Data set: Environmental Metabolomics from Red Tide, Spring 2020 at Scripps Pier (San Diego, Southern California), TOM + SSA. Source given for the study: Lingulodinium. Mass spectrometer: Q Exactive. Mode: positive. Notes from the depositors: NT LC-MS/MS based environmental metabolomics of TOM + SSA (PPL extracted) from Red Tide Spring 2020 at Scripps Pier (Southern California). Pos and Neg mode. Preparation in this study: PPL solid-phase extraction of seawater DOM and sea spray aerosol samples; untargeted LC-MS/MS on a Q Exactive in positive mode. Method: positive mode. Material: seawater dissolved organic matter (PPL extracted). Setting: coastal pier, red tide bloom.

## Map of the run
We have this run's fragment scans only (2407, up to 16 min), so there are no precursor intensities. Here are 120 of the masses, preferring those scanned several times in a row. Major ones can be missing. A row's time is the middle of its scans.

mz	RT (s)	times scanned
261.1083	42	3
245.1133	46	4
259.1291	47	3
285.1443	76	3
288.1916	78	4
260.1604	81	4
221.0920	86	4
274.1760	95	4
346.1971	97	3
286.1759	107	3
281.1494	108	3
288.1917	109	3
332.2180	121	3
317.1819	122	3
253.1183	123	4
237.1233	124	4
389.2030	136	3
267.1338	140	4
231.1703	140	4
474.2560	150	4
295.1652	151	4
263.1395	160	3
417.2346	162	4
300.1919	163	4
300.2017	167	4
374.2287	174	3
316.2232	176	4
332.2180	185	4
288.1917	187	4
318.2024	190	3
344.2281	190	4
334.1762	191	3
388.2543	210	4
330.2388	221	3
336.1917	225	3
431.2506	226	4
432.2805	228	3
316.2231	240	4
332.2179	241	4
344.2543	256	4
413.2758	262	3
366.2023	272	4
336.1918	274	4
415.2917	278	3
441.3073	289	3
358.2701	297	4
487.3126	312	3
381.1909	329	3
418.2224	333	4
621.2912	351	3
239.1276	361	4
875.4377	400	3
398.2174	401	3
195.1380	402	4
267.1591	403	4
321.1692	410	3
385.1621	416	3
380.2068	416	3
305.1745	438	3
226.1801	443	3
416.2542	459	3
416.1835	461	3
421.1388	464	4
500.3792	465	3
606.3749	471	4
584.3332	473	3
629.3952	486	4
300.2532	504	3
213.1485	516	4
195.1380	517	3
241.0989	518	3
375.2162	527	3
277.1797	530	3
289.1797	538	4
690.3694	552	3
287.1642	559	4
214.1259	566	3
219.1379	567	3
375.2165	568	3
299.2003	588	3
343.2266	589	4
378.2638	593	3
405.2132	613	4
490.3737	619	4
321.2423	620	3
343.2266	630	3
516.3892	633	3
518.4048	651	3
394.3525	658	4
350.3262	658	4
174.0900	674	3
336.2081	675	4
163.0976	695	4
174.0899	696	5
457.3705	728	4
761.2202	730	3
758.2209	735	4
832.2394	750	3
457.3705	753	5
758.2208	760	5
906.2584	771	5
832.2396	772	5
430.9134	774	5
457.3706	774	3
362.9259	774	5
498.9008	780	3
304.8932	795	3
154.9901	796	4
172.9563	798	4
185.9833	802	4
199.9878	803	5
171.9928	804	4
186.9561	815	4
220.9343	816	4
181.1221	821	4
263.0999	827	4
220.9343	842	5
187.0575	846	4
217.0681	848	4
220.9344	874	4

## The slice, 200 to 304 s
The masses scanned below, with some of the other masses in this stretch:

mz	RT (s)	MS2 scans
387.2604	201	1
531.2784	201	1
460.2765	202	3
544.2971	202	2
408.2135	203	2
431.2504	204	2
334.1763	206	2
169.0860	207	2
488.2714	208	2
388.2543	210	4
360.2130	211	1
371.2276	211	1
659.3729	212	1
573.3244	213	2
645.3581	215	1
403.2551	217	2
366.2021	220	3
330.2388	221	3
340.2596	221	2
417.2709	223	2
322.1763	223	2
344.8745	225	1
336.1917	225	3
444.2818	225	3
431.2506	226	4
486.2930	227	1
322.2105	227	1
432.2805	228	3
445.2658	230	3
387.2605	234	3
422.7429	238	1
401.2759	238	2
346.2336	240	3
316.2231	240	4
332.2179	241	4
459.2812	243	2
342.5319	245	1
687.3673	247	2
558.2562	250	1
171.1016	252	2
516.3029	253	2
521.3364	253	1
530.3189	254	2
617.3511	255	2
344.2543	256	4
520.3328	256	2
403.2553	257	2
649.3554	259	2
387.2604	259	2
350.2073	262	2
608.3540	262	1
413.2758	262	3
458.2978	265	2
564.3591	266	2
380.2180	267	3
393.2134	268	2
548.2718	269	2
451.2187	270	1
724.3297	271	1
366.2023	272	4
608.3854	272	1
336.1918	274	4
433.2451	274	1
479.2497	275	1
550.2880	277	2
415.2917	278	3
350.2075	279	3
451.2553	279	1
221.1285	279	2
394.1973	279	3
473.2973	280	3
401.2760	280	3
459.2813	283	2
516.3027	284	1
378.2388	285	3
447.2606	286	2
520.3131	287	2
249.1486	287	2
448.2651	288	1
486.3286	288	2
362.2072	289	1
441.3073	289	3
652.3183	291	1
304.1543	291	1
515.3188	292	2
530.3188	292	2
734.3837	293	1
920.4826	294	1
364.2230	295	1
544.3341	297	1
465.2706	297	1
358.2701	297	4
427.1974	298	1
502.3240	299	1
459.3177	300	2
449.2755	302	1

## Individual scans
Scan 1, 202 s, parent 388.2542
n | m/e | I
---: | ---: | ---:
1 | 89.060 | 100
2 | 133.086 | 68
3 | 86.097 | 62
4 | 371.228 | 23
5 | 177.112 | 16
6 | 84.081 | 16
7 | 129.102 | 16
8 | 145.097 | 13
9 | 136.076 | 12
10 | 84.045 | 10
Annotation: The ion is C16H38NO9+. Estimated probability 0.99. Likely class: Organooxygen compounds.
Peaks: 371.228 = C16H35O9+ | 177.112 = C8H17O4+ | 133.086 = C6H13O3+ | 89.060 = C4H9O2+

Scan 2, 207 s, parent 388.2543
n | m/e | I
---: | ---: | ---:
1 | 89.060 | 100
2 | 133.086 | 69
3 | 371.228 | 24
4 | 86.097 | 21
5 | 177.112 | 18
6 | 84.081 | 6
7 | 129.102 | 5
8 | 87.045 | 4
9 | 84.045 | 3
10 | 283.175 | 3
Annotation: The ion is C16H38NO9+. Estimated probability 0.99. Likely class: Organooxygen compounds.
Peaks: 371.228 = C16H35O9+ | 177.112 = C8H17O4+ | 133.086 = C6H13O3+ | 89.060 = C4H9O2+ | 87.045 = C4H7O2+

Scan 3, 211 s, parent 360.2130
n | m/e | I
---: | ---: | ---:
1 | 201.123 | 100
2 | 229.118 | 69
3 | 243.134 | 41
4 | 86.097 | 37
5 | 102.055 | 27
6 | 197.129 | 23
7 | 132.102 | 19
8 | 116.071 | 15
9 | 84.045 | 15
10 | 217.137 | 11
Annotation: C16H30N3O6+; most likely C16H29N3O6 as [M+H]+. No structure assigned. Estimated probability 0.99.
Peaks: 243.134 = C11H19N2O4+ | 229.118 = C10H17N2O4+ | 201.123 = C9H17N2O3+ | 197.129 = C10H17N2O2+ | 132.102 = C6H14NO2+ | 116.071 = C5H10NO2+ | 102.055 = C4H8NO2+ | 86.097 = C5H12N+ | 84.045 = C4H6NO+

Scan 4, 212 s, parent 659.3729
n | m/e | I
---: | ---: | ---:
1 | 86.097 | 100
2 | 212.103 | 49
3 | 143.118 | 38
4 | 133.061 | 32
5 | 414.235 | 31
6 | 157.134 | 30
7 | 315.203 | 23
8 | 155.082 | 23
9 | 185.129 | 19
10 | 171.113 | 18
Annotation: Ion formula probably C28H51N8O10+. Estimated probability 0.59.
Peaks: 315.203 = C14H27N4O4+ | 212.103 = C9H14N3O3+ | 185.129 = C9H17N2O2+ | 171.113 = C8H15N2O2+ | 157.134 = C8H17N2O+ | 155.082 = C7H11N2O2+ | 143.118 = C7H15N2O+ | 133.061 = C4H9N2O3+ | 86.097 = C5H12N+

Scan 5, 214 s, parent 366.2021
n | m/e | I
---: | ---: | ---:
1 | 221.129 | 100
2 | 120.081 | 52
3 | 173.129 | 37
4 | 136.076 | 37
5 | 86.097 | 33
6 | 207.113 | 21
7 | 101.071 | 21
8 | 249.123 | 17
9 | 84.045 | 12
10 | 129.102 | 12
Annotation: C18H28N3O5+; most likely C18H27N3O5 as [M+H]+. No structure assigned. Estimated probability 0.95.
Peaks: 249.123 = C13H17N2O3+ | 221.129 = C12H17N2O2+ | 207.113 = C11H15N2O2+ | 173.129 = C8H17N2O2+ | 136.076 = C8H10NO+ | 129.102 = C6H13N2O+ | 120.081 = C8H10N+ | 101.071 = C4H9N2O+ | 86.097 = C5H12N+ | 84.045 = C4H6NO+

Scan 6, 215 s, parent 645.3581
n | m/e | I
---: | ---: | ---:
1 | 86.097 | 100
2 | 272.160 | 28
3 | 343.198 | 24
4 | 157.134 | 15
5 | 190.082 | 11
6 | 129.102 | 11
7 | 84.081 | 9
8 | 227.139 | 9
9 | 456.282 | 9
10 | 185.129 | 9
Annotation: By mass alone: 157.134 C8H17N2O+, 129.102 C6H13N2O+, 86.097 C5H12N+, 84.081 C5H10N+. Often a marker: 86.097 (leucine or isoleucine immonium); isomers are possible. Candidate ion formulas, none certain: C30H50N6NaO8+ 0.09.

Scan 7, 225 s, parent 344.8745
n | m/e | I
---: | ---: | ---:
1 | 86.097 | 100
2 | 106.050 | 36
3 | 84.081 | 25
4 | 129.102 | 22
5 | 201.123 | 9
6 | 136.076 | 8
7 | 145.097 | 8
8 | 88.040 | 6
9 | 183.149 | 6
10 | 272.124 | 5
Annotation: By mass alone: 136.076 C8H10NO+, 129.102 C6H13N2O+, 106.050 C3H8NO3+, 88.040 C3H6NO2+, 86.097 C5H12N+, 84.081 C5H10N+. Often a marker: 86.097 (leucine or isoleucine immonium), 84.081 (lysine or pipecolate immonium); isomers are possible.

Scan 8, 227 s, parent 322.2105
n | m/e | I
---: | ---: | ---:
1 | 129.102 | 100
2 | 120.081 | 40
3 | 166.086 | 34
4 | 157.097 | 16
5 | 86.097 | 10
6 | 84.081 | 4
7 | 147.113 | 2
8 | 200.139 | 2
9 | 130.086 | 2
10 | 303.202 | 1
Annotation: By mass alone: 157.097 C7H13N2O2+, 129.102 C6H13N2O+, 120.081 C8H10N+, 86.097 C5H12N+. Often a marker: 120.081 (phenylalanine immonium); isomers are possible.

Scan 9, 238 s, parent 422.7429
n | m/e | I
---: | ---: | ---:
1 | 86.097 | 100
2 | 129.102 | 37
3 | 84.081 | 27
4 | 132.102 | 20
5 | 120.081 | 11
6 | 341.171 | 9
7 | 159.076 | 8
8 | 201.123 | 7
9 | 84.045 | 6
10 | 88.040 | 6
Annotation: By mass alone: 159.076 C6H11N2O3+, 132.102 C6H14NO2+, 129.102 C6H13N2O+, 120.081 C8H10N+, 88.040 C3H6NO2+, 86.097 C5H12N+, 84.081 C5H10N+, 84.045 C4H6NO+. Often a marker: 86.097 (leucine or isoleucine immonium), 84.081 (lysine or pipecolate immonium); isomers are possible.

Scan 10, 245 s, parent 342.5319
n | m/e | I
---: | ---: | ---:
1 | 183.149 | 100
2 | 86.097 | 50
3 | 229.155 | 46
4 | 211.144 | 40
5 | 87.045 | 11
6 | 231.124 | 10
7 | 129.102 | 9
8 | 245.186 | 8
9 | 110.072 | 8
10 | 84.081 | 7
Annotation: By mass alone: 129.102 C6H13N2O+, 110.072 C5H8N3+, 87.045 C4H7O2+, 86.097 C5H12N+, 84.081 C5H10N+. Often a marker: 86.097 (leucine or isoleucine immonium); isomers are possible.

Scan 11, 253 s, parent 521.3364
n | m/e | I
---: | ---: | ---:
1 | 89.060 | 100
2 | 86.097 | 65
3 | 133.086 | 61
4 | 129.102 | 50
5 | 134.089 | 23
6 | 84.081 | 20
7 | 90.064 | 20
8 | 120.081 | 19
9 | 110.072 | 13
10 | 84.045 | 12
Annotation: The ion is C22H50NO12+. Estimated probability 0.96. Likely class: Organooxygen compounds. The selected precursor is its M+1 isotope peak.

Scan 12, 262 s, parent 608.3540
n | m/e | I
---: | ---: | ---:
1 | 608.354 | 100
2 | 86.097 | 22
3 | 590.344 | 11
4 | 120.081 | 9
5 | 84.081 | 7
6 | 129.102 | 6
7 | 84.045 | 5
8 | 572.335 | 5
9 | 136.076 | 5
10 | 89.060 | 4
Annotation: Mass differences fit H2O to 590.344, 2 H2O to 572.335. Candidate ion formulas, none certain: C31H50N3O9+ 0.74. If right, neutral C31H49N3O9, [M+H]+. If C31H50N3O9+: peaks explained: 590.344 C31H48N3O8+, 572.335 C31H46N3O7+, 136.076 C8H10NO+, 129.102 C6H13N2O+, 120.081 C8H10N+, 86.097 C5H12N+, 84.081 C5H10N+, 84.045 C4H6NO+.

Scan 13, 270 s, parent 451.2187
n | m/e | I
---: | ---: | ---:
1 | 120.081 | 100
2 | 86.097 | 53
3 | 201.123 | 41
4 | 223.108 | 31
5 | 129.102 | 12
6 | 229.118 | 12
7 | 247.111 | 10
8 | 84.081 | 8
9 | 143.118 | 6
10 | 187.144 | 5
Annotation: C21H31N4O7+; most likely C21H30N4O7 as [M+H]+. No structure assigned. Estimated probability 0.97. Likely class: Polypeptides.
Structure candidates for C21H30N4O7 [M+H]+, most likely first: 16% CCC(C)C(NC(=O)C(N)CC(=O)O)C(=O)NCC(=O)NC(Cc1ccccc1)C(=O)O (in silico) | 84% other
Peaks: 229.118 = C10H17N2O4+ | 223.108 = C11H15N2O3+ | 201.123 = C9H17N2O3+ | 187.144 = C9H19N2O2+ | 143.118 = C7H15N2O+ | 129.102 = C6H13N2O+ | 120.081 = C8H10N+ | 86.097 = C5H12N+ | 84.081 = C5H10N+

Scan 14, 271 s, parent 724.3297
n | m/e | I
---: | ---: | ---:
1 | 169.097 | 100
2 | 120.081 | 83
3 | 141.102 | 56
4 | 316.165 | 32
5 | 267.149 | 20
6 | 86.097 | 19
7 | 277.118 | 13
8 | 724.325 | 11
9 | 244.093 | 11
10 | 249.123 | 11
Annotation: C35H46N7O10+; most likely C35H45N7O10 as [M+H]+. No structure assigned. Estimated probability 0.99. Likely class: Peptidomimetics.
Structure candidates for C35H45N7O10 [M+H]+, most likely first: 21% CC(NC(=O)C1CCCN1)C(=O)NC(Cc1ccccc1)C(=O)NC(Cc1ccccc1)C(=O)NC(CCC(=O)O)C(=O)NC(CC(N)=O)C(=O)O (in silico) | 79% other
Peaks: 724.325 = C35H46N7O10+ (precursor) | 316.165 = C17H22N3O3+ | 277.118 = C12H15N5O3+• | 267.149 = C17H19N2O+ | 249.123 = C13H17N2O3+ | 244.093 = C9H14N3O5+ | 169.097 = C8H13N2O2+ | 141.102 = C7H13N2O+ | 120.081 = C8H10N+ | 86.097 = C5H12N+

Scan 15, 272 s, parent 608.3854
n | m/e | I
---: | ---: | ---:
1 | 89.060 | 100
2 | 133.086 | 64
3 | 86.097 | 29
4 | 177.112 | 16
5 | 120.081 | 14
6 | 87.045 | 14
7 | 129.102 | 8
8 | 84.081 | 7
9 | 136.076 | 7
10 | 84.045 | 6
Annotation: The ion is C26H58NO14+. Estimated probability 0.99. Likely class: Organooxygen compounds.
Peaks: 177.112 = C8H17O4+ | 133.086 = C6H13O3+ | 89.060 = C4H9O2+ | 87.045 = C4H7O2+

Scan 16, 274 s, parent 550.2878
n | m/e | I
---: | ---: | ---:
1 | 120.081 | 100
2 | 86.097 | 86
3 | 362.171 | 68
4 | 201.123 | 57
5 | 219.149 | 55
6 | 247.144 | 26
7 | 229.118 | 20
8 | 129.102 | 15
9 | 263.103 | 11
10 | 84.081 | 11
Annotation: C26H40N5O8+; most likely C26H39N5O8 as [M+H]+. No structure assigned. Estimated probability 0.94. Likely class: Polypeptides.
Peaks: 362.171 = C18H24N3O5+ | 263.103 = C13H15N2O4+ | 247.144 = C14H19N2O2+ | 229.118 = C10H17N2O4+ | 219.149 = C13H19N2O+ | 201.123 = C9H17N2O3+ | 129.102 = C6H13N2O+ | 120.081 = C8H10N+ | 86.097 = C5H12N+ | 84.081 = C5H10N+

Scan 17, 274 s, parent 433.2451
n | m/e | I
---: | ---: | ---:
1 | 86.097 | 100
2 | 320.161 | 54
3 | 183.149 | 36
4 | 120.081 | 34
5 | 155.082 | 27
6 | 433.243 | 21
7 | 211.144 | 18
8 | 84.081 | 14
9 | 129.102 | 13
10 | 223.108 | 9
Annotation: C22H33N4O5+; most likely C22H32N4O5 as [M+H]+. No structure assigned. Estimated probability 0.92. Likely class: Polypeptides.
Peaks: 433.243 = C22H33N4O5+ (precursor) | 320.161 = C16H22N3O4+ | 223.108 = C11H15N2O3+ | 211.144 = C11H19N2O2+ | 183.149 = C10H19N2O+ | 155.082 = C7H11N2O2+ | 129.102 = C6H13N2O+ | 120.081 = C8H10N+ | 86.097 = C5H12N+ | 84.081 = C5H10N+

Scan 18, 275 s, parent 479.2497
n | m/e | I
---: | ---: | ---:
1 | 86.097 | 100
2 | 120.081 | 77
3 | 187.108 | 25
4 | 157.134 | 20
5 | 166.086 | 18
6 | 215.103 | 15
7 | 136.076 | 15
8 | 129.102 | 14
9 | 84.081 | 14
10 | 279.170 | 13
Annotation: C23H35N4O7+; most likely C23H34N4O7 as [M+H]+. No structure assigned. Estimated probability 0.95.
Peaks: 279.170 = C15H23N2O3+ | 215.103 = C9H15N2O4+ | 187.108 = C8H15N2O3+ | 166.086 = C9H12NO2+ | 157.134 = C8H17N2O+ | 136.076 = C8H10NO+ | 129.102 = C6H13N2O+ | 120.081 = C8H10N+ | 86.097 = C5H12N+ | 84.081 = C5H10N+

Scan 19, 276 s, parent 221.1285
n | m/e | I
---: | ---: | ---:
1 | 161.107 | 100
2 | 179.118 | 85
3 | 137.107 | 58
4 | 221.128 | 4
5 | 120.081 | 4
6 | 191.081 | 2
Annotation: C12H17N2O2+; most likely C12H16N2O2 as [M+H]+. No structure assigned. Estimated probability 1.00. Likely class: Benzene and substituted derivatives.
Peaks: 221.128 = C12H17N2O2+ (precursor) | 179.118 = C10H15N2O+ | 161.107 = C10H13N2+ | 137.107 = C8H13N2+

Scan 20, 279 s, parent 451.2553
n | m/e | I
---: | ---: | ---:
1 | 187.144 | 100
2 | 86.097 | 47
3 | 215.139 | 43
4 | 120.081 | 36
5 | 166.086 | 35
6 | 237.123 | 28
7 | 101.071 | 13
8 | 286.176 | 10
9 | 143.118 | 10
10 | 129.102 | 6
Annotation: C22H35N4O6+; most likely C22H34N4O6 as [M+H]+. No structure assigned. Estimated probability 0.99. Likely class: Polypeptides.
Peaks: 286.176 = C13H24N3O4+ | 237.123 = C12H17N2O3+ | 215.139 = C10H19N2O3+ | 187.144 = C9H19N2O2+ | 166.086 = C9H12NO2+ | 143.118 = C7H15N2O+ | 129.102 = C6H13N2O+ | 120.081 = C8H10N+ | 101.071 = C4H9N2O+ | 86.097 = C5H12N+

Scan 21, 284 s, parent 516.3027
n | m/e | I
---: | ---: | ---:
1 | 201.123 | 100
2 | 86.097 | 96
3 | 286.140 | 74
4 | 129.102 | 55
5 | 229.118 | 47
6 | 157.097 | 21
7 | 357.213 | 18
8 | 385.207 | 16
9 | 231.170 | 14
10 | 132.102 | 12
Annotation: C23H42N5O8+; most likely C23H41N5O8 as [M+H]+. No structure assigned. Estimated probability 0.99.
Peaks: 286.140 = C12H20N3O5+ | 231.170 = C11H23N2O3+ | 229.118 = C10H17N2O4+ | 201.123 = C9H17N2O3+ | 157.097 = C7H13N2O2+ | 132.102 = C6H14NO2+ | 129.102 = C6H13N2O+ | 86.097 = C5H12N+

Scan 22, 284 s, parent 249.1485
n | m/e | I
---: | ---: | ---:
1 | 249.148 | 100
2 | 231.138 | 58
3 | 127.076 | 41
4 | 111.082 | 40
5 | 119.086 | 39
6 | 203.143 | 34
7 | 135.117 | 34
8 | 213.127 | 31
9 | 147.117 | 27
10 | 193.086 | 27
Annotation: C15H21O3+; most likely C15H20O3 as [M+H]+. No structure assigned. Estimated probability 0.82. Likely class: Prenol lipids.
Peaks: 249.148 = C15H21O3+ (precursor) | 231.138 = C15H19O2+ | 213.127 = C15H17O+ | 203.143 = C14H19O+ | 193.086 = C11H13O3+ | 147.117 = C11H15+ | 135.117 = C10H15+ | 127.076 = C7H11O2+ | 119.086 = C9H11+

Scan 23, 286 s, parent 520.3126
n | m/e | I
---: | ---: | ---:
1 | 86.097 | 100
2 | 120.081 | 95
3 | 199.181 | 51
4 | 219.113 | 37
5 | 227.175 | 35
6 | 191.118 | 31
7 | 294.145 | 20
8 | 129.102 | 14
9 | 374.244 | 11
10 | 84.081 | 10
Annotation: C26H42N5O6+; most likely C26H41N5O6 as [M+H]+. No structure assigned. Estimated probability 1.00. Likely class: Polypeptides.
Peaks: 374.244 = C21H32N3O3+ | 294.145 = C14H20N3O4+ | 227.175 = C12H23N2O2+ | 219.113 = C12H15N2O2+ | 199.181 = C11H23N2O+ | 191.118 = C11H15N2O+ | 129.102 = C6H13N2O+ | 120.081 = C8H10N+ | 86.097 = C5H12N+ | 84.081 = C5H10N+

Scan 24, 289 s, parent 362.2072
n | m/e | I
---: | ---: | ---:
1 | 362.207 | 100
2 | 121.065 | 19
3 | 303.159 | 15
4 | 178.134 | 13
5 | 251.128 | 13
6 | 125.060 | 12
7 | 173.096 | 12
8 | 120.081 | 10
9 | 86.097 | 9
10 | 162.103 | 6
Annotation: Ion formula probably C19H28N3O4+. This ion alone may not settle the call. Estimated probability 0.73.
Peaks: 362.207 = C19H28N3O4+ (precursor) | 303.159 = C18H23O4+ | 251.128 = C14H19O4+ | 178.134 = C10H16N3+ | 173.096 = C12H13O+ | 162.103 = C9H12N3+ | 125.060 = C7H9O2+ | 121.065 = C8H9O+ | 120.081 = C8H10N+ | 86.097 = C5H12N+

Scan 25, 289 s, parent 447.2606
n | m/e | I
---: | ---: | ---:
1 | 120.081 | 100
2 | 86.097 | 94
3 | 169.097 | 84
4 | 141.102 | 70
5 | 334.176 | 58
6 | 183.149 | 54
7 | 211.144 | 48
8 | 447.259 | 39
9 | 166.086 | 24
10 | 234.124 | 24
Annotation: C23H35N4O5+; most likely C23H34N4O5 as [M+H]+. No structure assigned. Estimated probability 0.95. Likely class: Polypeptides.
Structure candidates for C23H34N4O5 [M+H]+, most likely first: 6% CC(C)CC(N)C(=O)N1CCCC1C(=O)NC(C)C(=O)NC(Cc1ccccc1)C(=O)O (in silico) | 4% CCC(C)C(N)C(=O)N1CCCC1C(=O)NC(C)C(=O)NC(Cc1ccccc1)C(=O)O (in silico) | 90% other
Peaks: 447.259 = C23H35N4O5+ (precursor) | 334.176 = C17H24N3O4+ | 234.124 = C12H16N3O2+ | 211.144 = C11H19N2O2+ | 183.149 = C10H19N2O+ | 169.097 = C8H13N2O2+ | 166.086 = C9H12NO2+ | 141.102 = C7H13N2O+ | 120.081 = C8H10N+ | 86.097 = C5H12N+

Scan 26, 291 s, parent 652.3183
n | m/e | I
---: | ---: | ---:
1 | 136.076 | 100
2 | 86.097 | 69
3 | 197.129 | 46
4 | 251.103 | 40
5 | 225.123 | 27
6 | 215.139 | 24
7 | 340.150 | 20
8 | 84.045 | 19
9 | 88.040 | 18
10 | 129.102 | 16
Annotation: C30H46N5O11+; most likely C30H45N5O11 as [M+H]+. No structure assigned. Estimated probability 0.99. Likely class: Polypeptides.
Peaks: 340.150 = C15H22N3O6+ | 251.103 = C12H15N2O4+ | 225.123 = C11H17N2O3+ | 215.139 = C10H19N2O3+ | 197.129 = C10H17N2O2+ | 136.076 = C8H10NO+ | 129.102 = C6H13N2O+ | 88.040 = C3H6NO2+ | 86.097 = C5H12N+ | 84.045 = C4H6NO+

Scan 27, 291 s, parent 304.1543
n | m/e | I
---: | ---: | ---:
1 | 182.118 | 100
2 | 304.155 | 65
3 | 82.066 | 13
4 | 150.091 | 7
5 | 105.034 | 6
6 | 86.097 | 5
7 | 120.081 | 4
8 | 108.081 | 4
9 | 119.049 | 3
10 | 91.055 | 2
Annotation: C17H21NO4, seen as [M+H]+. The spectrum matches Cocaine, COC(=O)C1C(OC(=O)c2ccccc2)CC2CCC1N2C (MSI level 2). Stereochemistry is not determined. Belongs to Benzenoids > Benzene and substituted derivatives.
Peaks: 304.155 = C17H22NO4+ (precursor) | 182.118 = C10H16NO2+ | 150.091 = C9H12NO+ | 119.049 = C8H7O+ | 108.081 = C7H10N+ | 105.034 = C7H5O+ benzoyl | 91.055 = C7H7+ | 82.066 = C5H8N+

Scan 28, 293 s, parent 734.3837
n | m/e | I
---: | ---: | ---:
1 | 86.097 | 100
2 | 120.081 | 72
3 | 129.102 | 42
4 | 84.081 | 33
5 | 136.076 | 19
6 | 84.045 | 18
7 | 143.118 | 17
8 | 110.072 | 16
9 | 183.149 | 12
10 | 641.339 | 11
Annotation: By mass alone: 143.118 C7H15N2O+, 136.076 C8H10NO+, 129.102 C6H13N2O+, 120.081 C8H10N+, 110.072 C5H8N3+, 86.097 C5H12N+, 84.081 C5H10N+, 84.045 C4H6NO+. Often a marker: 136.076 (tyrosine immonium), 120.081 (phenylalanine immonium), 110.072 (histidine immonium); isomers are possible.

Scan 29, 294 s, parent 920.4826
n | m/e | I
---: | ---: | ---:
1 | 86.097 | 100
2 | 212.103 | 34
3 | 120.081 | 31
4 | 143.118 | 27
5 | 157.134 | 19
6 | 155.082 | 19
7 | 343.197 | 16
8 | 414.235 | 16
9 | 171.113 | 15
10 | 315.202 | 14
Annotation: By mass alone: 157.134 C8H17N2O+, 155.082 C7H11N2O2+, 143.118 C7H15N2O+, 120.081 C8H10N+, 86.097 C5H12N+. Often a marker: 120.081 (phenylalanine immonium), 86.097 (leucine or isoleucine immonium); isomers are possible.

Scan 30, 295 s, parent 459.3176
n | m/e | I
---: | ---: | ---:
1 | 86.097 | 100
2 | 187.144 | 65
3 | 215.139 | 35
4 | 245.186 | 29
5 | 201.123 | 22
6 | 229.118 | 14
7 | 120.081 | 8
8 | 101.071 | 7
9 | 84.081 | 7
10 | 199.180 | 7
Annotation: C22H43N4O6+; most likely C22H42N4O6 as [M+H]+. No structure assigned. Estimated probability 0.97.
Peaks: 245.186 = C12H25N2O3+ | 229.118 = C10H17N2O4+ | 215.139 = C10H19N2O3+ | 201.123 = C9H17N2O3+ | 199.180 = C11H23N2O+ | 187.144 = C9H19N2O2+ | 120.081 = C8H10N+ | 101.071 = C4H9N2O+ | 86.097 = C5H12N+ | 84.081 = C5H10N+

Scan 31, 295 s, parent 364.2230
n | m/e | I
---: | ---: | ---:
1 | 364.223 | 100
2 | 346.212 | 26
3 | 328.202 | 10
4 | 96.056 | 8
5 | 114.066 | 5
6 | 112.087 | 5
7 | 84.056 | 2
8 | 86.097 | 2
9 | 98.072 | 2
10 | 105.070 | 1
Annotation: C19H30N3O4+; most likely C19H29N3O4 as [M+H]+. No structure assigned. Estimated probability 0.88.
Peaks: 364.223 = C19H30N3O4+ (precursor) | 346.212 = C19H28N3O3+ | 328.202 = C19H26N3O2+ | 114.066 = C4H8N3O+ | 112.087 = C5H10N3+ | 105.070 = C8H9+ | 98.072 = C4H8N3+ | 96.056 = C4H6N3+ | 86.097 = C5H12N+ | 84.056 = C3H6N3+

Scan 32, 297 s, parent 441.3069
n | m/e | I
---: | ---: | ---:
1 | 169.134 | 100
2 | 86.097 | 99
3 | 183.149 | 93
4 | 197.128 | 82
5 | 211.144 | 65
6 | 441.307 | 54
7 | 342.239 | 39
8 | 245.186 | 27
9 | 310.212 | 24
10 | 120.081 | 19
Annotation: C22H41N4O5+; most likely C22H40N4O5 as [M+H]+. No structure assigned. Estimated probability 0.98.
Peaks: 441.307 = C22H41N4O5+ (precursor) | 342.239 = C17H32N3O4+ | 310.212 = C16H28N3O3+ | 245.186 = C12H25N2O3+ | 211.144 = C11H19N2O2+ | 197.128 = C10H17N2O2+ | 183.149 = C10H19N2O+ | 169.134 = C9H17N2O+ | 120.081 = C8H10N+ | 86.097 = C5H12N+

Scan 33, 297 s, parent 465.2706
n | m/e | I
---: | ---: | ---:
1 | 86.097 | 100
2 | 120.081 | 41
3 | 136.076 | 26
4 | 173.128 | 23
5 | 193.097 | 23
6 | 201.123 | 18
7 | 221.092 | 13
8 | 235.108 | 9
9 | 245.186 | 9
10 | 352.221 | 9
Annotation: C23H37N4O6+; most likely C23H36N4O6 as [M+H]+. No structure assigned. Estimated probability 0.95. Likely class: Polypeptides.
Peaks: 245.186 = C12H25N2O3+ | 235.108 = C12H15N2O3+ | 221.092 = C11H13N2O3+ | 201.123 = C9H17N2O3+ | 193.097 = C10H13N2O2+ | 173.128 = C8H17N2O2+ | 136.076 = C8H10NO+ | 120.081 = C8H10N+ | 86.097 = C5H12N+

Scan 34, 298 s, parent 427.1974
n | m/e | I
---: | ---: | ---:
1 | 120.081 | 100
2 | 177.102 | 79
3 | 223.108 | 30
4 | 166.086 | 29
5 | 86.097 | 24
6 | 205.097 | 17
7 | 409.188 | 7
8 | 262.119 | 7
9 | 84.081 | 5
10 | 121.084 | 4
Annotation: C22H27N4O5+; most likely C22H26N4O5 as [M+H]+. No structure assigned. Estimated probability 0.99. Likely class: Carboxylic acids and derivatives.
Structure candidates for C22H26N4O5 [M+H]+, most likely first: 12% PheGlyGlyPhe, NC(Cc1ccccc1)C(=O)NCC(=O)NCC(=O)NC(Cc1ccccc1)C(=O)O | 9% NCC(=O)NC(Cc1ccccc1)C(=O)NCC(=O)NC(Cc1ccccc1)C(=O)O (in silico) | 3% NC(Cc1ccccc1)C(=O)NCC(=O)NC(Cc1ccccc1)C(=O)NCC(=O)O | 3% NCC(=O)NC(Cc1ccccc1)C(=O)OC(=O)C(Cc1ccccc1)NC(=O)CN (in silico) | 73% other
Peaks: 409.188 = C22H25N4O4+ | 262.119 = C13H16N3O3+ | 223.108 = C11H15N2O3+ | 205.097 = C11H13N2O2+ | 177.102 = C10H13N2O+ | 166.086 = C9H12NO2+ | 120.081 = C8H10N+ | 86.097 = C5H12N+ | 84.081 = C5H10N+

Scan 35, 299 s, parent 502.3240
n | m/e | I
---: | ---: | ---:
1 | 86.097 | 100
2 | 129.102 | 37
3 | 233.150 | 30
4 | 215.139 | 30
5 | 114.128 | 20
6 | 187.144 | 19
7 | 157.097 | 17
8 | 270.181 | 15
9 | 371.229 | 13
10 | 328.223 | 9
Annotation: C23H44N5O7+; most likely C23H43N5O7 as [M+H]+. No structure assigned. Estimated probability 0.93. Likely class: Carboxylic acids and derivatives.
Peaks: 371.229 = C17H31N4O5+ | 328.223 = C16H30N3O4+ | 270.181 = C13H24N3O3+ | 233.150 = C10H21N2O4+ | 215.139 = C10H19N2O3+ | 187.144 = C9H19N2O2+ | 157.097 = C7H13N2O2+ | 129.102 = C6H13N2O+ | 114.128 = C7H16N+ | 86.097 = C5H12N+

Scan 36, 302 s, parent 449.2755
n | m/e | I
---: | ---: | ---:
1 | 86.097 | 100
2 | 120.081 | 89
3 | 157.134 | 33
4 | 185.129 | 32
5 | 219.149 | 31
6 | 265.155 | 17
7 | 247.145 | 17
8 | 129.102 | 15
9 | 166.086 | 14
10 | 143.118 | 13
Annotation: C23H37N4O5+; most likely C23H36N4O5 as [M+H]+. No structure assigned. Estimated probability 0.98. Likely class: Polypeptides.
Peaks: 265.155 = C14H21N2O3+ | 247.145 = C14H19N2O2+ | 219.149 = C13H19N2O+ | 185.129 = C9H17N2O2+ | 166.086 = C9H12NO2+ | 157.134 = C8H17N2O+ | 143.118 = C7H15N2O+ | 129.102 = C6H13N2O+ | 120.081 = C8H10N+ | 86.097 = C5H12N+

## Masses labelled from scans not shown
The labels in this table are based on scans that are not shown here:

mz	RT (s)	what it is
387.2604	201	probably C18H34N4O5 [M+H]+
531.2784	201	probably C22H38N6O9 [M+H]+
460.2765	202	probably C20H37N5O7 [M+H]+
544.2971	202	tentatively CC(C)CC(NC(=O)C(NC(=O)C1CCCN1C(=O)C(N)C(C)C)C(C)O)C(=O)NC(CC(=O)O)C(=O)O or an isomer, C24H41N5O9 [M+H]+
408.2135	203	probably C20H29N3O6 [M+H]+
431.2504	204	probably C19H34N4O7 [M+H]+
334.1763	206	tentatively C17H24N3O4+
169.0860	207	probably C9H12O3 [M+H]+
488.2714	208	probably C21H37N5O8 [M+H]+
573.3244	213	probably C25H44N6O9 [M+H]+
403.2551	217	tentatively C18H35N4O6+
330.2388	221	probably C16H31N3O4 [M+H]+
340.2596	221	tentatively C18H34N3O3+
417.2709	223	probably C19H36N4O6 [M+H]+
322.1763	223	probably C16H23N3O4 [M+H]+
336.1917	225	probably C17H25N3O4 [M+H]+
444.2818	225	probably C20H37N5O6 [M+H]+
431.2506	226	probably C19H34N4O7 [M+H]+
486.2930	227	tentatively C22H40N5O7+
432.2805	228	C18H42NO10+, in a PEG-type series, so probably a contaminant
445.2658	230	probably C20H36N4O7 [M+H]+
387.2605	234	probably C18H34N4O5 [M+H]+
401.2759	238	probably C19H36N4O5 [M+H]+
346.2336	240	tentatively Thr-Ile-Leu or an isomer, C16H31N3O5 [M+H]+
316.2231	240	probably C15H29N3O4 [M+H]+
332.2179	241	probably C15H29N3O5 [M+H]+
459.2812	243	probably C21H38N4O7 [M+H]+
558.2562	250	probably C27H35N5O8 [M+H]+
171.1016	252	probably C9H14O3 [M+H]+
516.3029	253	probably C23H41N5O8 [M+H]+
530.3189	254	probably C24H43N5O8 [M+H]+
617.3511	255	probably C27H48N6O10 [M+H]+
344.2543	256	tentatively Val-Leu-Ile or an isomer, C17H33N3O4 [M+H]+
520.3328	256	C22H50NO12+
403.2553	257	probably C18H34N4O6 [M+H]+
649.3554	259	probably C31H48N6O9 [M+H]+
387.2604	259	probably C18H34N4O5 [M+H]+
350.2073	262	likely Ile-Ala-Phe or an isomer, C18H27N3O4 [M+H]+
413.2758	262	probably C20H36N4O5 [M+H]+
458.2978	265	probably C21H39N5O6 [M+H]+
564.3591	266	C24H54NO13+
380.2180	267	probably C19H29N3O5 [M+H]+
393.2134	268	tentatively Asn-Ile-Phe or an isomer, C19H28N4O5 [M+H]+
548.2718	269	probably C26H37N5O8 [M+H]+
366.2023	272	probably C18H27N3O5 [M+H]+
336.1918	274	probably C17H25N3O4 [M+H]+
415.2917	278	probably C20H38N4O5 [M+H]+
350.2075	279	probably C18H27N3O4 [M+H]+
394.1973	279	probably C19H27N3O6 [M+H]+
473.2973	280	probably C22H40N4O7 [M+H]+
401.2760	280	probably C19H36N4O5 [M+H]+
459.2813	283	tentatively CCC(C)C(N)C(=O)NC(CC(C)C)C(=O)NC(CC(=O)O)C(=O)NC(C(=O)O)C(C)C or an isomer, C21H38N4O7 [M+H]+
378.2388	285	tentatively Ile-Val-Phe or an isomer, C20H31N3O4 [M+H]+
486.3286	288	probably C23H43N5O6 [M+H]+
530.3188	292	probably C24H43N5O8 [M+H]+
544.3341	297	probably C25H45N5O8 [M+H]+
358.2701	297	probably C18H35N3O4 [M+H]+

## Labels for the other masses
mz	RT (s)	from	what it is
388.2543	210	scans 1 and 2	C16H38NO9+, in a PEG-type series, so probably a contaminant
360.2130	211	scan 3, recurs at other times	probably C16H29N3O6 [M+H]+ (perhaps background, or a peak's tail)
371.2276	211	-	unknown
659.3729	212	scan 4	tentatively C28H51N8O10+
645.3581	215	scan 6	unknown
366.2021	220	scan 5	probably C18H27N3O5 [M+H]+
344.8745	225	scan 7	unknown
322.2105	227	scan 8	unknown
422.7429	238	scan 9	unknown
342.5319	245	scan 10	unknown
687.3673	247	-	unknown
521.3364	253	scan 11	perhaps an isotope peak of C22H50NO12+
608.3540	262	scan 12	unknown
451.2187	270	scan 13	probably C21H30N4O7 [M+H]+
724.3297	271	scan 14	probably C35H45N7O10 [M+H]+
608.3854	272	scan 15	C26H58NO14+
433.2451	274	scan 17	probably C22H32N4O5 [M+H]+
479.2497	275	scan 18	probably C23H34N4O7 [M+H]+
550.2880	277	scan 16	probably C26H39N5O8 [M+H]+
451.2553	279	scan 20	probably C22H34N4O6 [M+H]+
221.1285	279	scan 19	probably C12H16N2O2 [M+H]+
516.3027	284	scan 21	probably C23H41N5O8 [M+H]+
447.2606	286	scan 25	probably C23H34N4O5 [M+H]+
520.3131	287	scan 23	probably C26H41N5O6 [M+H]+
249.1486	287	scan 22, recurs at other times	probably C15H20O3 [M+H]+ (perhaps background, or a peak's tail)
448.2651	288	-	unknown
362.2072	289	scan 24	tentatively C19H28N3O4+
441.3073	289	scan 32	probably C22H40N4O5 [M+H]+
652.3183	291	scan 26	probably C30H45N5O11 [M+H]+
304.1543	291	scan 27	putatively Cocaine, C17H21NO4 [M+H]+
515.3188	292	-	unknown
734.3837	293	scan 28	unknown
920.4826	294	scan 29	unknown
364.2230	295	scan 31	probably C19H29N3O4 [M+H]+
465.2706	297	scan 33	probably C23H36N4O6 [M+H]+
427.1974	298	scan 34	probably C22H26N4O5 [M+H]+
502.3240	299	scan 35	probably C23H43N5O7 [M+H]+
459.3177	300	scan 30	probably C22H42N4O6 [M+H]+
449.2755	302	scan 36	probably C23H36N4O5 [M+H]+